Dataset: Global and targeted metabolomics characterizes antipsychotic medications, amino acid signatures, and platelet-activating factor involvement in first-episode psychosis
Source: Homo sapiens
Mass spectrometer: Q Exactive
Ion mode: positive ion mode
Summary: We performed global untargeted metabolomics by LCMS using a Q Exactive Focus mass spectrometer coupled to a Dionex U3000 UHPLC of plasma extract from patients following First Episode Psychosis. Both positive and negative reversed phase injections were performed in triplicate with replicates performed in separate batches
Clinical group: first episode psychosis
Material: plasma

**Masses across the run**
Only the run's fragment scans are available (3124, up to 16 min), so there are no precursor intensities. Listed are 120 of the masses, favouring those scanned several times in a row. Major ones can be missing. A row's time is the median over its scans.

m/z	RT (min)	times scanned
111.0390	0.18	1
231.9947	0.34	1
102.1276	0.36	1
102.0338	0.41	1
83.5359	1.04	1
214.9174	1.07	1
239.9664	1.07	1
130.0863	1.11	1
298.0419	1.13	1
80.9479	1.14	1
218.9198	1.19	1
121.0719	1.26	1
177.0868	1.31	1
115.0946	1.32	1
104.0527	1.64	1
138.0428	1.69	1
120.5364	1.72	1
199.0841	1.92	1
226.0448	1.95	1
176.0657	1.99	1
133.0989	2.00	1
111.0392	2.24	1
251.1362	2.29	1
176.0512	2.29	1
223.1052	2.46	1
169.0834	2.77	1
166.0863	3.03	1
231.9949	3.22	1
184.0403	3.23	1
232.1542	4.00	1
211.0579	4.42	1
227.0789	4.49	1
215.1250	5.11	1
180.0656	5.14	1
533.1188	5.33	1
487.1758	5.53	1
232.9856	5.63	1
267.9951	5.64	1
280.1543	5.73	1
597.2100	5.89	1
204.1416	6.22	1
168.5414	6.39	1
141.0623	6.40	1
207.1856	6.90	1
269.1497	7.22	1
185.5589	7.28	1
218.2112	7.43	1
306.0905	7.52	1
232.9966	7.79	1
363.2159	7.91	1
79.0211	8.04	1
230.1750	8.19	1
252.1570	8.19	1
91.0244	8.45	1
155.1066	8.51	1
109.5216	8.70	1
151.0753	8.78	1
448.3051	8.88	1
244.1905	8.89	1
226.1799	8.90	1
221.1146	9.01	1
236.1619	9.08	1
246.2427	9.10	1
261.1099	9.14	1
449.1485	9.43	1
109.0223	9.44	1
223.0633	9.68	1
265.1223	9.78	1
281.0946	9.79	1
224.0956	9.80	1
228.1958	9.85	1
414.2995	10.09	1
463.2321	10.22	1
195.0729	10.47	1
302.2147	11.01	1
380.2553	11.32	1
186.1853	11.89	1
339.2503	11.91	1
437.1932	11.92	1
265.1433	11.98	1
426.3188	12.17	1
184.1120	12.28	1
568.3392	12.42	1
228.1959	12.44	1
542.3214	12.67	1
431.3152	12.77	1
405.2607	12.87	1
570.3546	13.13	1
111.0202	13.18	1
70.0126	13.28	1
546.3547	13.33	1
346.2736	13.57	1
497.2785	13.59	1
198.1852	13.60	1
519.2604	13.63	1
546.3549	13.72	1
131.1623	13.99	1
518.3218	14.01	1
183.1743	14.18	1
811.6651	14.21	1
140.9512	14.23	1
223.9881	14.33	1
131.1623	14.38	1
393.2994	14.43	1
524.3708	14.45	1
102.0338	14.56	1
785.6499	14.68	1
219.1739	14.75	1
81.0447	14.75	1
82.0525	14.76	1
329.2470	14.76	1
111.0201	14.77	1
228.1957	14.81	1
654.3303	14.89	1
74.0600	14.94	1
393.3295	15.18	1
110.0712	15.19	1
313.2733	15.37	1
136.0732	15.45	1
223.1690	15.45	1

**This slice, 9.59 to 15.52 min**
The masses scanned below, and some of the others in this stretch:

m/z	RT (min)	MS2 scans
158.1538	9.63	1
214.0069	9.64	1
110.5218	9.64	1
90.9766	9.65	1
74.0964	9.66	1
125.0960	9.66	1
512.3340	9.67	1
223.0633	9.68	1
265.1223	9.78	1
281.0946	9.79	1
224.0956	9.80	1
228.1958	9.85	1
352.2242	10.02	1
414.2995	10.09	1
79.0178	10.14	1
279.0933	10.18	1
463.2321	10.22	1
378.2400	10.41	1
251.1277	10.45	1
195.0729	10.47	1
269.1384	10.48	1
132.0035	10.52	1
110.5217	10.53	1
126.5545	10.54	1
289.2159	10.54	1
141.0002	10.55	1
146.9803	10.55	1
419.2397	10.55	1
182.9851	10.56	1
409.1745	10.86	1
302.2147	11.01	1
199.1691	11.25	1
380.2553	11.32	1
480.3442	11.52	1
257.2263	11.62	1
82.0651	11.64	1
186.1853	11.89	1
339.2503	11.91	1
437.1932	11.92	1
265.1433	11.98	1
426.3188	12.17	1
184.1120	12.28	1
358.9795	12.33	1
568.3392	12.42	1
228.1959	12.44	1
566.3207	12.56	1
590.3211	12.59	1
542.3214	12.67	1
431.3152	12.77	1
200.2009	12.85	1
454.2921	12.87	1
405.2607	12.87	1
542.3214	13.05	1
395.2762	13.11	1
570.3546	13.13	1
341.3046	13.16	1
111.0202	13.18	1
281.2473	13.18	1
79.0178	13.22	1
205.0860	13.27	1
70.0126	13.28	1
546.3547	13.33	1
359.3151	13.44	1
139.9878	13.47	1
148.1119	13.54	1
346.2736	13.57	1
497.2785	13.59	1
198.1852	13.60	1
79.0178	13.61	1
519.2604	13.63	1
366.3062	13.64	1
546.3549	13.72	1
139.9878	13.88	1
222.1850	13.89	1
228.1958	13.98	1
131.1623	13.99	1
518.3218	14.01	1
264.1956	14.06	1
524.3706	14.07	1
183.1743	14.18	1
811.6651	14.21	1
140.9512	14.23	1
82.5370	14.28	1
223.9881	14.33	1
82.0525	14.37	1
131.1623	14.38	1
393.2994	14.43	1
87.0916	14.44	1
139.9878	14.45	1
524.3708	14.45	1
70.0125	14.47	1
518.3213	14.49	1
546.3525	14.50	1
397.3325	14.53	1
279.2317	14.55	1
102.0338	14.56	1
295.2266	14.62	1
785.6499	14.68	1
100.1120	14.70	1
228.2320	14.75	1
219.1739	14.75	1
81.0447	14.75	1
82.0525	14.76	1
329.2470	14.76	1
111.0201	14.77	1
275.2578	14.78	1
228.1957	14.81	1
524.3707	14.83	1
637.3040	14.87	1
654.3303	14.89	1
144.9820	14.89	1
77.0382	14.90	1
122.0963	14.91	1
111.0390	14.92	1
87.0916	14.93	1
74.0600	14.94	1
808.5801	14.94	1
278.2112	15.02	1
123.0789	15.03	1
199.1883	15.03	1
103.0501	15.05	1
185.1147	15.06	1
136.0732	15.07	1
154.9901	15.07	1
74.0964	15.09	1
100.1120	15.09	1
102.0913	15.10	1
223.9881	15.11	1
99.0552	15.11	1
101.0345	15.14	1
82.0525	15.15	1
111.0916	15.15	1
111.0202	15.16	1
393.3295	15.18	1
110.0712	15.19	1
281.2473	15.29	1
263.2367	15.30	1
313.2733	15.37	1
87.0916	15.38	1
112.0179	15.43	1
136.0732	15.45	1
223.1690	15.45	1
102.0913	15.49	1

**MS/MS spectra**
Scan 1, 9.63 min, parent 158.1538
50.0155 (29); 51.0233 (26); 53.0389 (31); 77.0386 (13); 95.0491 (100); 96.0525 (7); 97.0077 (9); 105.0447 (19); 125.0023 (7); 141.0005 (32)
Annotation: Ion formula probably C9H20NO+. The call may need more than this one scan. Much of the strong signal is not assigned to this ion.

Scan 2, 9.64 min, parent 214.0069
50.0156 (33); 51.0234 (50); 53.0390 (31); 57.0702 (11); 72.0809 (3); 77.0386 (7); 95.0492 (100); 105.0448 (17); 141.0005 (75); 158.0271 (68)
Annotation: Not annotated.

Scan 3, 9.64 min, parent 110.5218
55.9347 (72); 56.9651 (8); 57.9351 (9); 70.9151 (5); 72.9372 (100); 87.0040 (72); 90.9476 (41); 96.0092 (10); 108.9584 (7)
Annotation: Likely inorganic or metal-containing ion.

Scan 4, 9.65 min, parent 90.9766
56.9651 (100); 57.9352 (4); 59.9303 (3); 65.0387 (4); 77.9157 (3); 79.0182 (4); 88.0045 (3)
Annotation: Likely salt cluster ion.

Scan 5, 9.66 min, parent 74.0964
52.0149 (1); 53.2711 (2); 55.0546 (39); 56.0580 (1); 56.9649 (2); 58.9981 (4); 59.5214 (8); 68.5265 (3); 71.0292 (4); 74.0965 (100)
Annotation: Ion formula probably C4H12N+.

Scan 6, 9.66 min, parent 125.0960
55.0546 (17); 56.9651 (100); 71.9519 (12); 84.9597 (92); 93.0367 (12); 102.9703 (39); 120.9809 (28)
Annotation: Ion formula probably C8H13O+. The call may need more than this one scan. Much of the strong signal is not assigned to this ion.

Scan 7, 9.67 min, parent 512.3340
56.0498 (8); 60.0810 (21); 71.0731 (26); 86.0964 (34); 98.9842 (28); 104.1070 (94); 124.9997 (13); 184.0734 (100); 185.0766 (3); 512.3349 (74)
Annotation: Tentatively the lipid LPC 16:0;O (C24H50NO8P, [M+H]+).
Peak formulas, by exact mass:
  512.3349 C24H51NO8P+ precursor
  184.0734 C5H15NO4P+
  124.9997 C2H6O4P+
  104.1070 C5H14NO+
  98.9842 H4O4P+
  86.0964 C5H12N+
  60.0810 C3H10N+
  56.0498 C3H6N+

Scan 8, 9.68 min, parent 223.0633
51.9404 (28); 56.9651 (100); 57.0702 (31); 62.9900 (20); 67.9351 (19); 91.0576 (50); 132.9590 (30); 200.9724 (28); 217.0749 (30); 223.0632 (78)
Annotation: By mass alone: 57.0702 C4H9+.

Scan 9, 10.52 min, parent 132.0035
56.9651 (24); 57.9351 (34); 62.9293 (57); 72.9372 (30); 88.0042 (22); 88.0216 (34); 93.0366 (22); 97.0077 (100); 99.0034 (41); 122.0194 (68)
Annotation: Likely inorganic or metal-containing ion. A better scan would help confirm this.

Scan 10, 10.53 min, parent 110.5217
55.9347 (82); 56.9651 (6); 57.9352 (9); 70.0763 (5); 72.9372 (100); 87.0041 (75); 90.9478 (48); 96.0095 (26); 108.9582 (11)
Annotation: Likely inorganic or metal-containing ion.

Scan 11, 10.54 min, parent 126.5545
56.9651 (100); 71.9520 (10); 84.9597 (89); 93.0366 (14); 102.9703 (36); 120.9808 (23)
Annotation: Likely inorganic or metal-containing ion.

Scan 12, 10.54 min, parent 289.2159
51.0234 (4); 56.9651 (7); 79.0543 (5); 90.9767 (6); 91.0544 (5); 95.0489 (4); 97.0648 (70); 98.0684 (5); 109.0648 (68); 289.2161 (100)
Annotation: [M+H]+ of C19H28O2, probably Testosterone, CC12CCC(=O)C=C1CCC1C2CCC2(C)C(O)CCC12.
Candidates for C19H28O2 [M+H]+, with the chance of each:
  Testosterone, CC12CCC(=O)C=C1CCC1C2CCC2(C)C(O)CCC12, p=0.71
  CC12CCC(=O)C=C1CCC1C3CCCC3(CO)CCC12, p=0.04
  Benorterone, CC12CCC(=O)C=C1CC1C2CCC2(C)C1CCC2(C)O, p=0.03
  something else, p=0.22
Peak formulas, by exact mass:
  289.2161 C19H29O2+ precursor
  109.0648 C7H9O+ (C12H20O lost)
  97.0648 C6H9O+ (C13H20O lost)
  95.0489 C6H7O+ (C13H22O lost)
  91.0544 C7H7+ (C12H22O2 lost)
  79.0543 C6H7+
  51.0234 C4H3+

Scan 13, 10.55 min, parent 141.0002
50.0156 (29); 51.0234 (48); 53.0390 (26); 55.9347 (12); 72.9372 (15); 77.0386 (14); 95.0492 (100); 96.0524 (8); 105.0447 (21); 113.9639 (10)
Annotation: Ion formula C6H5O2S+; adduct and structure open. Much of the strong signal is not assigned to this ion.

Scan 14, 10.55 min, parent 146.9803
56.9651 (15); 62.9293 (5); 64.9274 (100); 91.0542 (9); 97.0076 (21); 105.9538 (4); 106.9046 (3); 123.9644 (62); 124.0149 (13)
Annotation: Likely inorganic or metal-containing ion.

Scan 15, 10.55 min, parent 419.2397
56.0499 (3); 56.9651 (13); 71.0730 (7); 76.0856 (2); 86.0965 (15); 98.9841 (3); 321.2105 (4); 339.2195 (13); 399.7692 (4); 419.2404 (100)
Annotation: By mass alone: 86.0965 C5H12N+, 56.0499 C3H6N+.

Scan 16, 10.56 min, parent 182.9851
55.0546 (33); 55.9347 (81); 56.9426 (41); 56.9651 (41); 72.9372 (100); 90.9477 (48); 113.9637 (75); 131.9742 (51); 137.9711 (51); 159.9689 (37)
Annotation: Likely inorganic or metal-containing ion.

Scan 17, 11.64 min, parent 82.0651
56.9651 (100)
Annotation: Ion formula probably C5H8N+. Possibly formed in the source. Much of the strong signal is not assigned to this ion.

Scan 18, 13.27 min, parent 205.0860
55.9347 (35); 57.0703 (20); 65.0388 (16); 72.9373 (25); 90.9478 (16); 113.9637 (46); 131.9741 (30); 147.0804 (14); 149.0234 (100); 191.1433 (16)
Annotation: Ion formula C12H13O3+; adduct and structure open. Much of the strong signal is not assigned to this ion.

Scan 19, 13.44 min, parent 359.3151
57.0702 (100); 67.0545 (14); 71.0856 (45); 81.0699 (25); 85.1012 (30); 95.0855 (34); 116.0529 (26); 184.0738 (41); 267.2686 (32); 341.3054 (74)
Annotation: Formula only (level 4): C21H42O4, [M+H]+.
Peak formulas, by exact mass:
  341.3054 C21H41O3+ (H2O lost)
  267.2686 C18H35O+ (C3H8O3 lost)
  95.0855 C7H11+
  85.1012 C6H13+
  81.0699 C6H9+
  71.0856 C5H11+
  67.0545 C5H7+
  57.0702 C4H9+

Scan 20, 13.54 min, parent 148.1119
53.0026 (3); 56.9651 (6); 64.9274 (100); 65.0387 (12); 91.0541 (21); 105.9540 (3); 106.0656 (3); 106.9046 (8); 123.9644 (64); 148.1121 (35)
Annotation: By mass alone: 91.0541 C7H7+, 65.0387 C5H5+.

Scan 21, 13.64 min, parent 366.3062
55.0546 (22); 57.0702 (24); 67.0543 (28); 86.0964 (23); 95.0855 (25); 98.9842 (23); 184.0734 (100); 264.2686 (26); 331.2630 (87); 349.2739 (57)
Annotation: By mass alone: 95.0855 C7H11+, 86.0964 C5H12N+, 67.0543 C5H7+, 57.0702 C4H9+, 55.0546 C4H7+.

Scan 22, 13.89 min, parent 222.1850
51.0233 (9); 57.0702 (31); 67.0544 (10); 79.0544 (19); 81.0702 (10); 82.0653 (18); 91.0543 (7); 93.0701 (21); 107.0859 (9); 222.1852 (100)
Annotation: Ion formula C14H24NO+; adduct and structure open.
Peak formulas, by exact mass:
  222.1852 C14H24NO+ precursor
  107.0859 C8H11+ (C6H13NO lost)
  93.0701 C7H9+ (C7H15NO lost)
  91.0543 C7H7+ (C7H17NO lost)
  82.0653 C5H8N+ (C9H16O lost)
  81.0702 C6H9+ (C8H15NO lost)
  79.0544 C6H7+ (C8H17NO lost)
  67.0544 C5H7+ (C9H17NO lost)
  57.0702 C4H9+ (C10H15NO lost)
  51.0233 C4H3+ (C10H21NO lost)

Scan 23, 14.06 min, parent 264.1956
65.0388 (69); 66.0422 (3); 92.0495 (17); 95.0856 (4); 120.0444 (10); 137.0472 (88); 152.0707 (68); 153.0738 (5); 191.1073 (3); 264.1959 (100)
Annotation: Ion formula C16H26NO2+; adduct and structure open.
Peak formulas, by exact mass:
  264.1959 C16H26NO2+ precursor
  152.0707 C8H10NO2+ (C8H16 lost)
  137.0472 C7H7NO2+•
  120.0444 C7H6NO+ (C9H20O lost)
  95.0856 C7H11+ (C9H15NO2 lost)
  92.0495 C6H6N+ (C10H20O2 lost)
  65.0388 C5H5+ (C11H21NO2 lost)

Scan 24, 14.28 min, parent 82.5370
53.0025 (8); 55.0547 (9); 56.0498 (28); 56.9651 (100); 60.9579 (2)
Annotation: No confident match or formula.

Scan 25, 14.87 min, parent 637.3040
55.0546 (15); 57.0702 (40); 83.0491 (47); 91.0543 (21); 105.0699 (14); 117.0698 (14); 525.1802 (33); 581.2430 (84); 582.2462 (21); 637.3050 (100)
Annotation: Tentatively CC(C)(C)c1ccc(OP2(=O)OCC3(CO2)COP(=O)(Oc2ccc(C(C)(C)C)cc2C(C)(C)C)OC3)c(C(C)(C)C)c1 (C33H50O8P2, [M+H]+).
Candidates for C33H50O8P2 [M+H]+, with the chance of each:
  CC(C)(C)c1ccc(OP2(=O)OCC3(CO2)COP(=O)(Oc2ccc(C(C)(C)C)cc2C(C)(C)C)OC3)c(C(C)(C)C)c1, p=0.68
  something else, p=0.32
Peak formulas, by exact mass:
  637.3050 C33H51O8P2+ precursor
  581.2430 C29H43O8P2+ (C4H8 lost)
  525.1802 C25H35O8P2+ (C8H16 lost)
  117.0698 C9H9+
  105.0699 C8H9+
  91.0543 C7H7+
  83.0491 C5H7O+
  57.0702 C4H9+
  55.0546 C4H7+

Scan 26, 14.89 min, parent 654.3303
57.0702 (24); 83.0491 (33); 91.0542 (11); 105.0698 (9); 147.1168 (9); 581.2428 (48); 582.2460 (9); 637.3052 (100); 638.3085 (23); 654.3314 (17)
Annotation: Comes out with scan 25, and together they fit one molecule, C33H50O8P2, as [M+H]+ there and [M+NH4]+ here. Tentatively CC(C)(C)c1ccc(OP2(=O)OCC3(CO2)COP(=O)(Oc2ccc(C(C)(C)C)cc2C(C)(C)C)OC3)c(C(C)(C)C)c1 (C33H50O8P2, [M+NH4]+).
Candidates for C33H50O8P2 [M+NH4]+, with the chance of each:
  CC(C)(C)c1ccc(OP2(=O)OCC3(CO2)COP(=O)(Oc2ccc(C(C)(C)C)cc2C(C)(C)C)OC3)c(C(C)(C)C)c1, p=0.65
  something else, p=0.35
Peak formulas, by exact mass:
  654.3314 C33H54NO8P2+ precursor
  637.3052 C33H51O8P2+ (NH3 lost)
  581.2428 C29H43O8P2+ (C4H11N lost)
  147.1168 C11H15+
  105.0698 C8H9+
  91.0542 C7H7+
  83.0491 C5H7O+
  57.0702 C4H9+

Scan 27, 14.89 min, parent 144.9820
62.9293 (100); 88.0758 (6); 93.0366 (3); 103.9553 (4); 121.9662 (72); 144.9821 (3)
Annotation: Likely inorganic or metal-containing ion.

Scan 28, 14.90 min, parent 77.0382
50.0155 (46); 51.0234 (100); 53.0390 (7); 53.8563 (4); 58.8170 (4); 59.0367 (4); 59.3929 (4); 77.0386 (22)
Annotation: Tentatively Phenol, Oc1ccccc1 (C6H6O, [M+H-H2O]+).
Candidates for C6H6O [M+H-H2O]+, with the chance of each:
  Phenol, Oc1ccccc1, p=0.66
  something else, p=0.34
Peak formulas, by exact mass:
  77.0386 C6H5+ precursor
  51.0234 C4H3+ (C2H2 lost)
  50.0155 C4H2+•

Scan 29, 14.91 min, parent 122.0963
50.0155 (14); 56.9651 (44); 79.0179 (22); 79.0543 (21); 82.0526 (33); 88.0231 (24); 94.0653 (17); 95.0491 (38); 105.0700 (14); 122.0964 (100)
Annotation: C8H12N+; most likely C8H11N as [M+H]+. No structure assigned.

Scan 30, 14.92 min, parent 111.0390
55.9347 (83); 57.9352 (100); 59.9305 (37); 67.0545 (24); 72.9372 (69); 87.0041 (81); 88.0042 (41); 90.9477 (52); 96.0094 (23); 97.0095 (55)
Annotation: Likely inorganic or metal-containing ion. A better scan would help confirm this.

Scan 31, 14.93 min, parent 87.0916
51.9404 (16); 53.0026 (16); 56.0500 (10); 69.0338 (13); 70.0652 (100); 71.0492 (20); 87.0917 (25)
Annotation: C4H11N2+; most likely C4H10N2 as [M+H]+. No structure assigned. A better scan would help confirm this.
Candidates for C4H10N2 [M+H]+, with the chance of each:
  3-iminobutan-2-amine, CC(=N)C(C)N, p=0.11
  2-methylcyclopropane-1,1-diamine, CC1CC1(N)N, p=0.05
  but-3-ene-2,2-diamine, C=CC(C)(N)N, p=0.04
  something else, p=0.80
Peak formulas, by exact mass:
  87.0917 C4H11N2+ precursor
  70.0652 C4H8N+ (NH3 lost)
  56.0500 C3H6N+ (CH5N lost)

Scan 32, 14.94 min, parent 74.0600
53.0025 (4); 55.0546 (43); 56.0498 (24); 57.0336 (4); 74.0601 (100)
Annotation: C3H8NO+; most likely C3H7NO as [M+H]+. No structure assigned.

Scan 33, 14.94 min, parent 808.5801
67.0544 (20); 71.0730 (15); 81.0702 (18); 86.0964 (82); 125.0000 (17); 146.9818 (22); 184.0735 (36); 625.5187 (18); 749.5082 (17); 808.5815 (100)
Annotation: Ion formula probably C44H84NNaO8P+.
Peak formulas, by exact mass:
  808.5815 C44H84NNaO8P+ precursor
  749.5082 C41H75NaO8P+ (C3H9N lost)
  146.9818 C2H5NaO4P+
  86.0964 C5H12N+
  81.0702 C6H9+
  67.0544 C5H7+

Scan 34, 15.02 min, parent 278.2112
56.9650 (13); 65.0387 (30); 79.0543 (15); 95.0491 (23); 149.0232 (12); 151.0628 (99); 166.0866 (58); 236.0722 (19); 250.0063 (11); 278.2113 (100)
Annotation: [M+H]+ of C17H27NO2, probably 2-Ethylhexyl 4-(dimethylamino)benzoate, CCCCC(CC)COC(=O)c1ccc(N(C)C)cc1. Class: Benzene and substituted derivatives.
Candidates for C17H27NO2 [M+H]+, with the chance of each:
  2-Ethylhexyl 4-(dimethylamino)benzoate, CCCCC(CC)COC(=O)c1ccc(N(C)C)cc1, p=0.89
  something else, p=0.11
Peak formulas, by exact mass:
  278.2113 C17H28NO2+ precursor
  166.0866 C9H12NO2+ (C8H16 lost)
  151.0628 C8H9NO2+•
  95.0491 C6H7O+ (C11H21NO lost)
  79.0543 C6H7+ (C11H21NO2 lost)
  65.0387 C5H5+

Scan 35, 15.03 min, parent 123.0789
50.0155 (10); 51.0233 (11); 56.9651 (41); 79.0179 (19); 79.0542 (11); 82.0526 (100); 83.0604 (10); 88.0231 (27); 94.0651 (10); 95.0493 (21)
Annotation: By mass alone: 95.0493 C6H7O+, 94.0651 C6H8N+, 83.0604 C4H7N2+, 79.0542 C6H7+, 79.0179 C5H3O+, 51.0233 C4H3+.

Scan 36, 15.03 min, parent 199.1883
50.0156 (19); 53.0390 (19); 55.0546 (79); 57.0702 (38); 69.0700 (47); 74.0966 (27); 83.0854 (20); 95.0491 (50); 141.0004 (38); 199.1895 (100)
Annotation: C12H24NO+; most likely C12H23NO as [M+H]+. No structure assigned. What was isolated is the M+1 isotope of that ion.

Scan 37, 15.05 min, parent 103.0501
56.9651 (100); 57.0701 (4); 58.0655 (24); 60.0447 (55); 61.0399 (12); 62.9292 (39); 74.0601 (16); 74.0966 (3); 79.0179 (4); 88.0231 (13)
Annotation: C3H7N2O2+; most likely C3H6N2O2 as [M+H]+. No structure assigned. Much of the strong signal is not assigned to this ion.

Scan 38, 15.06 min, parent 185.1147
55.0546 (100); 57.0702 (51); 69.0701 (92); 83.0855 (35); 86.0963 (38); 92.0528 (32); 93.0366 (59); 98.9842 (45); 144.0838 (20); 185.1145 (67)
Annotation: By mass alone: 57.0702 C4H9+.

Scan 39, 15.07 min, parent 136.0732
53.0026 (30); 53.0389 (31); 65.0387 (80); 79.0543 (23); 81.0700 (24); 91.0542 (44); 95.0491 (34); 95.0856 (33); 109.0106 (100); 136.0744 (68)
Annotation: By mass alone: 81.0700 C6H9+, 53.0389 C4H5+.

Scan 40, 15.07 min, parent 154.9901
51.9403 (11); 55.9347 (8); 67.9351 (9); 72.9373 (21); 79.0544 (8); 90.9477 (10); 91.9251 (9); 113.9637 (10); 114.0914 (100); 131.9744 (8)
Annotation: Likely inorganic or metal-containing ion.

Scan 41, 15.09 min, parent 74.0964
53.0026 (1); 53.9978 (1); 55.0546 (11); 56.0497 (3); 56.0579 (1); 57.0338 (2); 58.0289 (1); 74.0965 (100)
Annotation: Ion formula probably C4H12N+.

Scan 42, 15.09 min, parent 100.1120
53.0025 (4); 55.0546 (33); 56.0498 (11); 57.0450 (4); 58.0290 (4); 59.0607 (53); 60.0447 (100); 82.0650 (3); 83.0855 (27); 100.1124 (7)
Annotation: C6H14N+; most likely C6H13N as [M+H]+. No structure assigned. Much of the strong signal is not assigned to this ion.

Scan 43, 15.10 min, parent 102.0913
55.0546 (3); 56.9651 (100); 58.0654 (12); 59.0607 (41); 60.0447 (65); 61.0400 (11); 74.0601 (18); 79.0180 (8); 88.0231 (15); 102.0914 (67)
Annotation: Ion formula C5H12NO+; adduct and structure open.

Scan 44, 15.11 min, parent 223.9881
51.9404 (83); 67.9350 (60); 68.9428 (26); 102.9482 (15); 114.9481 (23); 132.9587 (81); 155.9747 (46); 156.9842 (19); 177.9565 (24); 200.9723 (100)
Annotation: Likely inorganic or metal-containing ion.

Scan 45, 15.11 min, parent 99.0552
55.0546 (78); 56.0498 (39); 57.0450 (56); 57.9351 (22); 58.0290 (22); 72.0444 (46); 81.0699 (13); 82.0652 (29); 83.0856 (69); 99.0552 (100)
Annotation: C4H7N2O+; most likely C4H6N2O as [M+H]+. No structure assigned.

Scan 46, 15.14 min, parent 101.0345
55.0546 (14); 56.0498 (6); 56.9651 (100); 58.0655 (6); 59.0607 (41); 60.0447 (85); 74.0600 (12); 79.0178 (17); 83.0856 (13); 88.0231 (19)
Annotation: Ion formula probably C3H5N2O2+. Much of the strong signal is not assigned to this ion.

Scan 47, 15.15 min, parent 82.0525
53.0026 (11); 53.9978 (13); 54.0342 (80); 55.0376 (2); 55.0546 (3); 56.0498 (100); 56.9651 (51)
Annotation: By mass alone: 54.0342 C3H4N+.

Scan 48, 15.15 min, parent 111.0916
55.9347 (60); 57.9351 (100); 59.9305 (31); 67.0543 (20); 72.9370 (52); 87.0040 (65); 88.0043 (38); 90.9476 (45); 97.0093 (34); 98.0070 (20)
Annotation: Likely inorganic or metal-containing ion. A better scan would help confirm this.

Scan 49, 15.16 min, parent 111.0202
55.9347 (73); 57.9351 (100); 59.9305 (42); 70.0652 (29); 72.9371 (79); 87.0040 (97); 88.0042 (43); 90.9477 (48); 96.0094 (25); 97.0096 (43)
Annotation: Likely inorganic or metal-containing ion.

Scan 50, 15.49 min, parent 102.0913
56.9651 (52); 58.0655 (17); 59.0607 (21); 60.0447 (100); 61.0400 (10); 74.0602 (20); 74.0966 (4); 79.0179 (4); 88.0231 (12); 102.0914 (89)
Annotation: Ion formula C5H12NO+; adduct and structure open.
Peak formulas, by exact mass:
  102.0914 C5H12NO+ precursor
  74.0966 C4H12N+ (CO lost)
  74.0602 C3H8NO+ (C2H4 lost)
  60.0447 C2H6NO+ (C3H6 lost)
  58.0655 C3H8N+ (C2H4O lost)

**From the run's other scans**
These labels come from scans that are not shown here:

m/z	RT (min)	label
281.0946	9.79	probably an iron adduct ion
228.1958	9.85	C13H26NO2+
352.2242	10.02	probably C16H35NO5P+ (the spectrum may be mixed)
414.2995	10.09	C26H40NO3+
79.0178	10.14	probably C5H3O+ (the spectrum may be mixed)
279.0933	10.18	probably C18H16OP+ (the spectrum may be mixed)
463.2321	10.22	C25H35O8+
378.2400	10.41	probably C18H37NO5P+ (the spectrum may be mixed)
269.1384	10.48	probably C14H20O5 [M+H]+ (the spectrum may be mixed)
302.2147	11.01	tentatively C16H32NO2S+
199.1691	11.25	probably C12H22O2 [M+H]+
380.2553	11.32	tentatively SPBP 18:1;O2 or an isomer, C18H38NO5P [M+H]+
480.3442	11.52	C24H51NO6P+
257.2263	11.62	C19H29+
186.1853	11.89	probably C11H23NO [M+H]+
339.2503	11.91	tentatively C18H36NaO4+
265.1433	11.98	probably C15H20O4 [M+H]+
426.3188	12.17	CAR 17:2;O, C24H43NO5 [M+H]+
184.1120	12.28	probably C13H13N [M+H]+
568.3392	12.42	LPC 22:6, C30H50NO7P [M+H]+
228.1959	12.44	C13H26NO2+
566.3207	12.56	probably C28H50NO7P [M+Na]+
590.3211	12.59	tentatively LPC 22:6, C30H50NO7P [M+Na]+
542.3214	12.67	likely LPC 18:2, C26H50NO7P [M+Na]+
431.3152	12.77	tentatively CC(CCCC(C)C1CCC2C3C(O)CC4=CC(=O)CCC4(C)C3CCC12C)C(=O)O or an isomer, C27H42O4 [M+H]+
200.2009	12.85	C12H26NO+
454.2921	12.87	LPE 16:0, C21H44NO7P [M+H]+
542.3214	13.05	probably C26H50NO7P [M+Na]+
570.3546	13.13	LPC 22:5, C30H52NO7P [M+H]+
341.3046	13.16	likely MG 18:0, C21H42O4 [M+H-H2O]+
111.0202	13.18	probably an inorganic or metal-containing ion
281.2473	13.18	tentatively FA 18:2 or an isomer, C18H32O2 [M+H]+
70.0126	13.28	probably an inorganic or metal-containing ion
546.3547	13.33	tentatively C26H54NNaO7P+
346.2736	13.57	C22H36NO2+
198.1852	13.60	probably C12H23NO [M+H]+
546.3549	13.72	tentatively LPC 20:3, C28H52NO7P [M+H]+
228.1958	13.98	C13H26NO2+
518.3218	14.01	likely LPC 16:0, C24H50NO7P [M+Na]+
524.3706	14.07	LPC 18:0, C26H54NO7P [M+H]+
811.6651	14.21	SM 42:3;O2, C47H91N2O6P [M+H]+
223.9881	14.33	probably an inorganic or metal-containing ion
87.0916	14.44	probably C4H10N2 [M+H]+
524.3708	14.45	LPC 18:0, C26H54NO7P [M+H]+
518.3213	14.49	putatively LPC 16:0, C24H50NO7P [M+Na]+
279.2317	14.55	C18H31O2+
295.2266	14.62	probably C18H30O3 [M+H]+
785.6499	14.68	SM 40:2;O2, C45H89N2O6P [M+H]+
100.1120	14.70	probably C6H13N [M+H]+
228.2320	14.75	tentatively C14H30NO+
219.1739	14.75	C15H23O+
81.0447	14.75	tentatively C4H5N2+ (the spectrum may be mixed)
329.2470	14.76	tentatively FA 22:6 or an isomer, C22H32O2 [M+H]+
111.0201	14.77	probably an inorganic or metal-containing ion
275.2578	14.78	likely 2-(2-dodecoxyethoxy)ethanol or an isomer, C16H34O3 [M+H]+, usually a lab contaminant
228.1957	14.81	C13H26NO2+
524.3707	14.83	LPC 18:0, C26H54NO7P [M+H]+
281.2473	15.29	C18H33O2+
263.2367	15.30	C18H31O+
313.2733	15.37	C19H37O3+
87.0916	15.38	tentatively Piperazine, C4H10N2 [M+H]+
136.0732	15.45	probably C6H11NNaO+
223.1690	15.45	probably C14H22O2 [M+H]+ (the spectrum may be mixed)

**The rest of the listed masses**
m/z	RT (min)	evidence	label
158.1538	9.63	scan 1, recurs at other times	tentatively C9H20NO+ (the spectrum may be mixed) (perhaps background, or a peak's tail)
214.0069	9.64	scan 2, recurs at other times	unknown (perhaps background, or a peak's tail)
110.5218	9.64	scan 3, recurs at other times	probably an inorganic or metal-containing ion (perhaps background, or a peak's tail)
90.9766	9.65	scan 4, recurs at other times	probably a salt cluster ion (perhaps background, or a peak's tail)
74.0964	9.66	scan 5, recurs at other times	tentatively C4H12N+ (perhaps background, or a peak's tail)
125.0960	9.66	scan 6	tentatively C8H13O+ (the spectrum may be mixed)
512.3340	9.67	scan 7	tentatively LPC 16:0;O, C24H50NO8P [M+H]+
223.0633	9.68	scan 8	unknown
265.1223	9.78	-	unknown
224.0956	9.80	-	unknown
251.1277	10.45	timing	probably [M+H-H2O]+ of the molecule that gives 269.1384 (C14H20O5)
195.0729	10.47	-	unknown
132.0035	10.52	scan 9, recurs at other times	probably an inorganic or metal-containing ion (perhaps background, or a peak's tail)
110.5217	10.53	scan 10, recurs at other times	probably an inorganic or metal-containing ion (perhaps background, or a peak's tail)
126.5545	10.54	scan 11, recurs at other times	probably an inorganic or metal-containing ion (perhaps background, or a peak's tail)
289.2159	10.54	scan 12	likely Testosterone, C19H28O2 [M+H]+
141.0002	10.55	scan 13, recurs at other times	probably C6H5O2S+ (the spectrum may be mixed) (perhaps background, or a peak's tail)
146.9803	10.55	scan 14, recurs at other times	probably an inorganic or metal-containing ion (perhaps background, or a peak's tail)
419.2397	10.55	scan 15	unknown
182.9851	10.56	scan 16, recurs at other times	probably an inorganic or metal-containing ion (perhaps background, or a peak's tail)
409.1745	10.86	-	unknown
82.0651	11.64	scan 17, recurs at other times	tentatively C5H8N+ (the spectrum may be mixed) (perhaps background, or a peak's tail)
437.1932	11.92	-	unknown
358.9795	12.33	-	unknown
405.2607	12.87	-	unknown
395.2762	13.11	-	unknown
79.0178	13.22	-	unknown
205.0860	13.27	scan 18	probably C12H13O3+ (the spectrum may be mixed)
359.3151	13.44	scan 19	probably C21H42O4 [M+H]+
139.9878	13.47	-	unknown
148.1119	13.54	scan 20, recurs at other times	unknown (perhaps background, or a peak's tail)
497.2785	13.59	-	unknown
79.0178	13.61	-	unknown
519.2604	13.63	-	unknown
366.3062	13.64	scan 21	unknown
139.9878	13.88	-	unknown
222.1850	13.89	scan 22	C14H24NO+
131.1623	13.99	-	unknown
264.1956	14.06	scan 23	C16H26NO2+
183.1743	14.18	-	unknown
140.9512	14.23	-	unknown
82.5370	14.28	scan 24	unknown
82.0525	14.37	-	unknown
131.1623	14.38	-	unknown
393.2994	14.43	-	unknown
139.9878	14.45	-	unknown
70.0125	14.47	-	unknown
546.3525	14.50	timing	probably [M+Na]+ of the molecule that gives 524.3708 (LPC 18:0)
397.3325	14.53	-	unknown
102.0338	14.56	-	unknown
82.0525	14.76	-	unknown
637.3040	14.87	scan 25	tentatively CC(C)(C)c1ccc(OP2(=O)OCC3(CO2)COP(=O)(Oc2ccc(C(C)(C)C)cc2C(C)(C)C)OC3)c(C(C)(C)C)c1, C33H50O8P2 [M+H]+, usually a lab contaminant
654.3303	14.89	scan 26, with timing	probably [M+NH4]+ of the molecule that gives 637.3040 (C33H50O8P2), usually a lab contaminant
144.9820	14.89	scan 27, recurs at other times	probably an inorganic or metal-containing ion (perhaps background, or a peak's tail)
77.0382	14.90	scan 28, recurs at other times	tentatively Phenol, C6H6O [M+H-H2O]+ (perhaps background, or a peak's tail)
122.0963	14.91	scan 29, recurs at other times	probably C8H11N [M+H]+ (perhaps background, or a peak's tail)
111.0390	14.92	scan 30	probably an inorganic or metal-containing ion
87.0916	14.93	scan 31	probably C4H10N2 [M+H]+
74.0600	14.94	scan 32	probably C3H7NO [M+H]+
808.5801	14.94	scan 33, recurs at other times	tentatively C44H84NNaO8P+ (perhaps background, or a peak's tail)
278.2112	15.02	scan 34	likely 2-Ethylhexyl 4-(dimethylamino)benzoate, C17H27NO2 [M+H]+
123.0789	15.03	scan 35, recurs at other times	unknown (perhaps background, or a peak's tail)
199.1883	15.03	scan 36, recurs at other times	perhaps an isotope peak of C12H24NO+ (perhaps background, or a peak's tail)
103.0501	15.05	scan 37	probably C3H6N2O2 [M+H]+ (the spectrum may be mixed)
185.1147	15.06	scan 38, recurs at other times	unknown (perhaps background, or a peak's tail)
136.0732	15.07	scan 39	unknown
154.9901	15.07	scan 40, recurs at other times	probably an inorganic or metal-containing ion (perhaps background, or a peak's tail)
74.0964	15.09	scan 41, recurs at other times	tentatively C4H12N+ (perhaps background, or a peak's tail)
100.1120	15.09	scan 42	probably C6H13N [M+H]+ (the spectrum may be mixed)
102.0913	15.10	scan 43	probably C5H12NO+
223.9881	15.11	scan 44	probably an inorganic or metal-containing ion
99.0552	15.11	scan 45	probably C4H6N2O [M+H]+
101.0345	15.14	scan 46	tentatively C3H5N2O2+ (the spectrum may be mixed)
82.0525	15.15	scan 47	unknown
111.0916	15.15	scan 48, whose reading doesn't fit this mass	unknown
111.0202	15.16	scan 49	probably an inorganic or metal-containing ion
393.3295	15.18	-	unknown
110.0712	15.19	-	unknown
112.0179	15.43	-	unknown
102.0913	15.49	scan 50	C5H12NO+

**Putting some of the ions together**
- At 10.48 min, 2 masses probably come from one molecule, C14H20O5: 269.1384 [M+H]+ and 251.1277 [M+H-H2O]+.
- At 14.45 min, 2 masses probably come from one molecule, LPC 18:0 (C26H54NO7P): 524.3708 [M+H]+ and 546.3525 [M+Na]+.
- At 14.87 min, 2 masses probably come from one molecule, tentatively CC(C)(C)c1ccc(OP2(=O)OCC3(CO2)COP(=O)(Oc2ccc(C(C)(C)C)cc2C(C)(C)C)OC3)c(C(C)(C)C)c1 (C33H50O8P2), usually a lab contaminant: 637.3040 [M+H]+ and 654.3303 [M+NH4]+.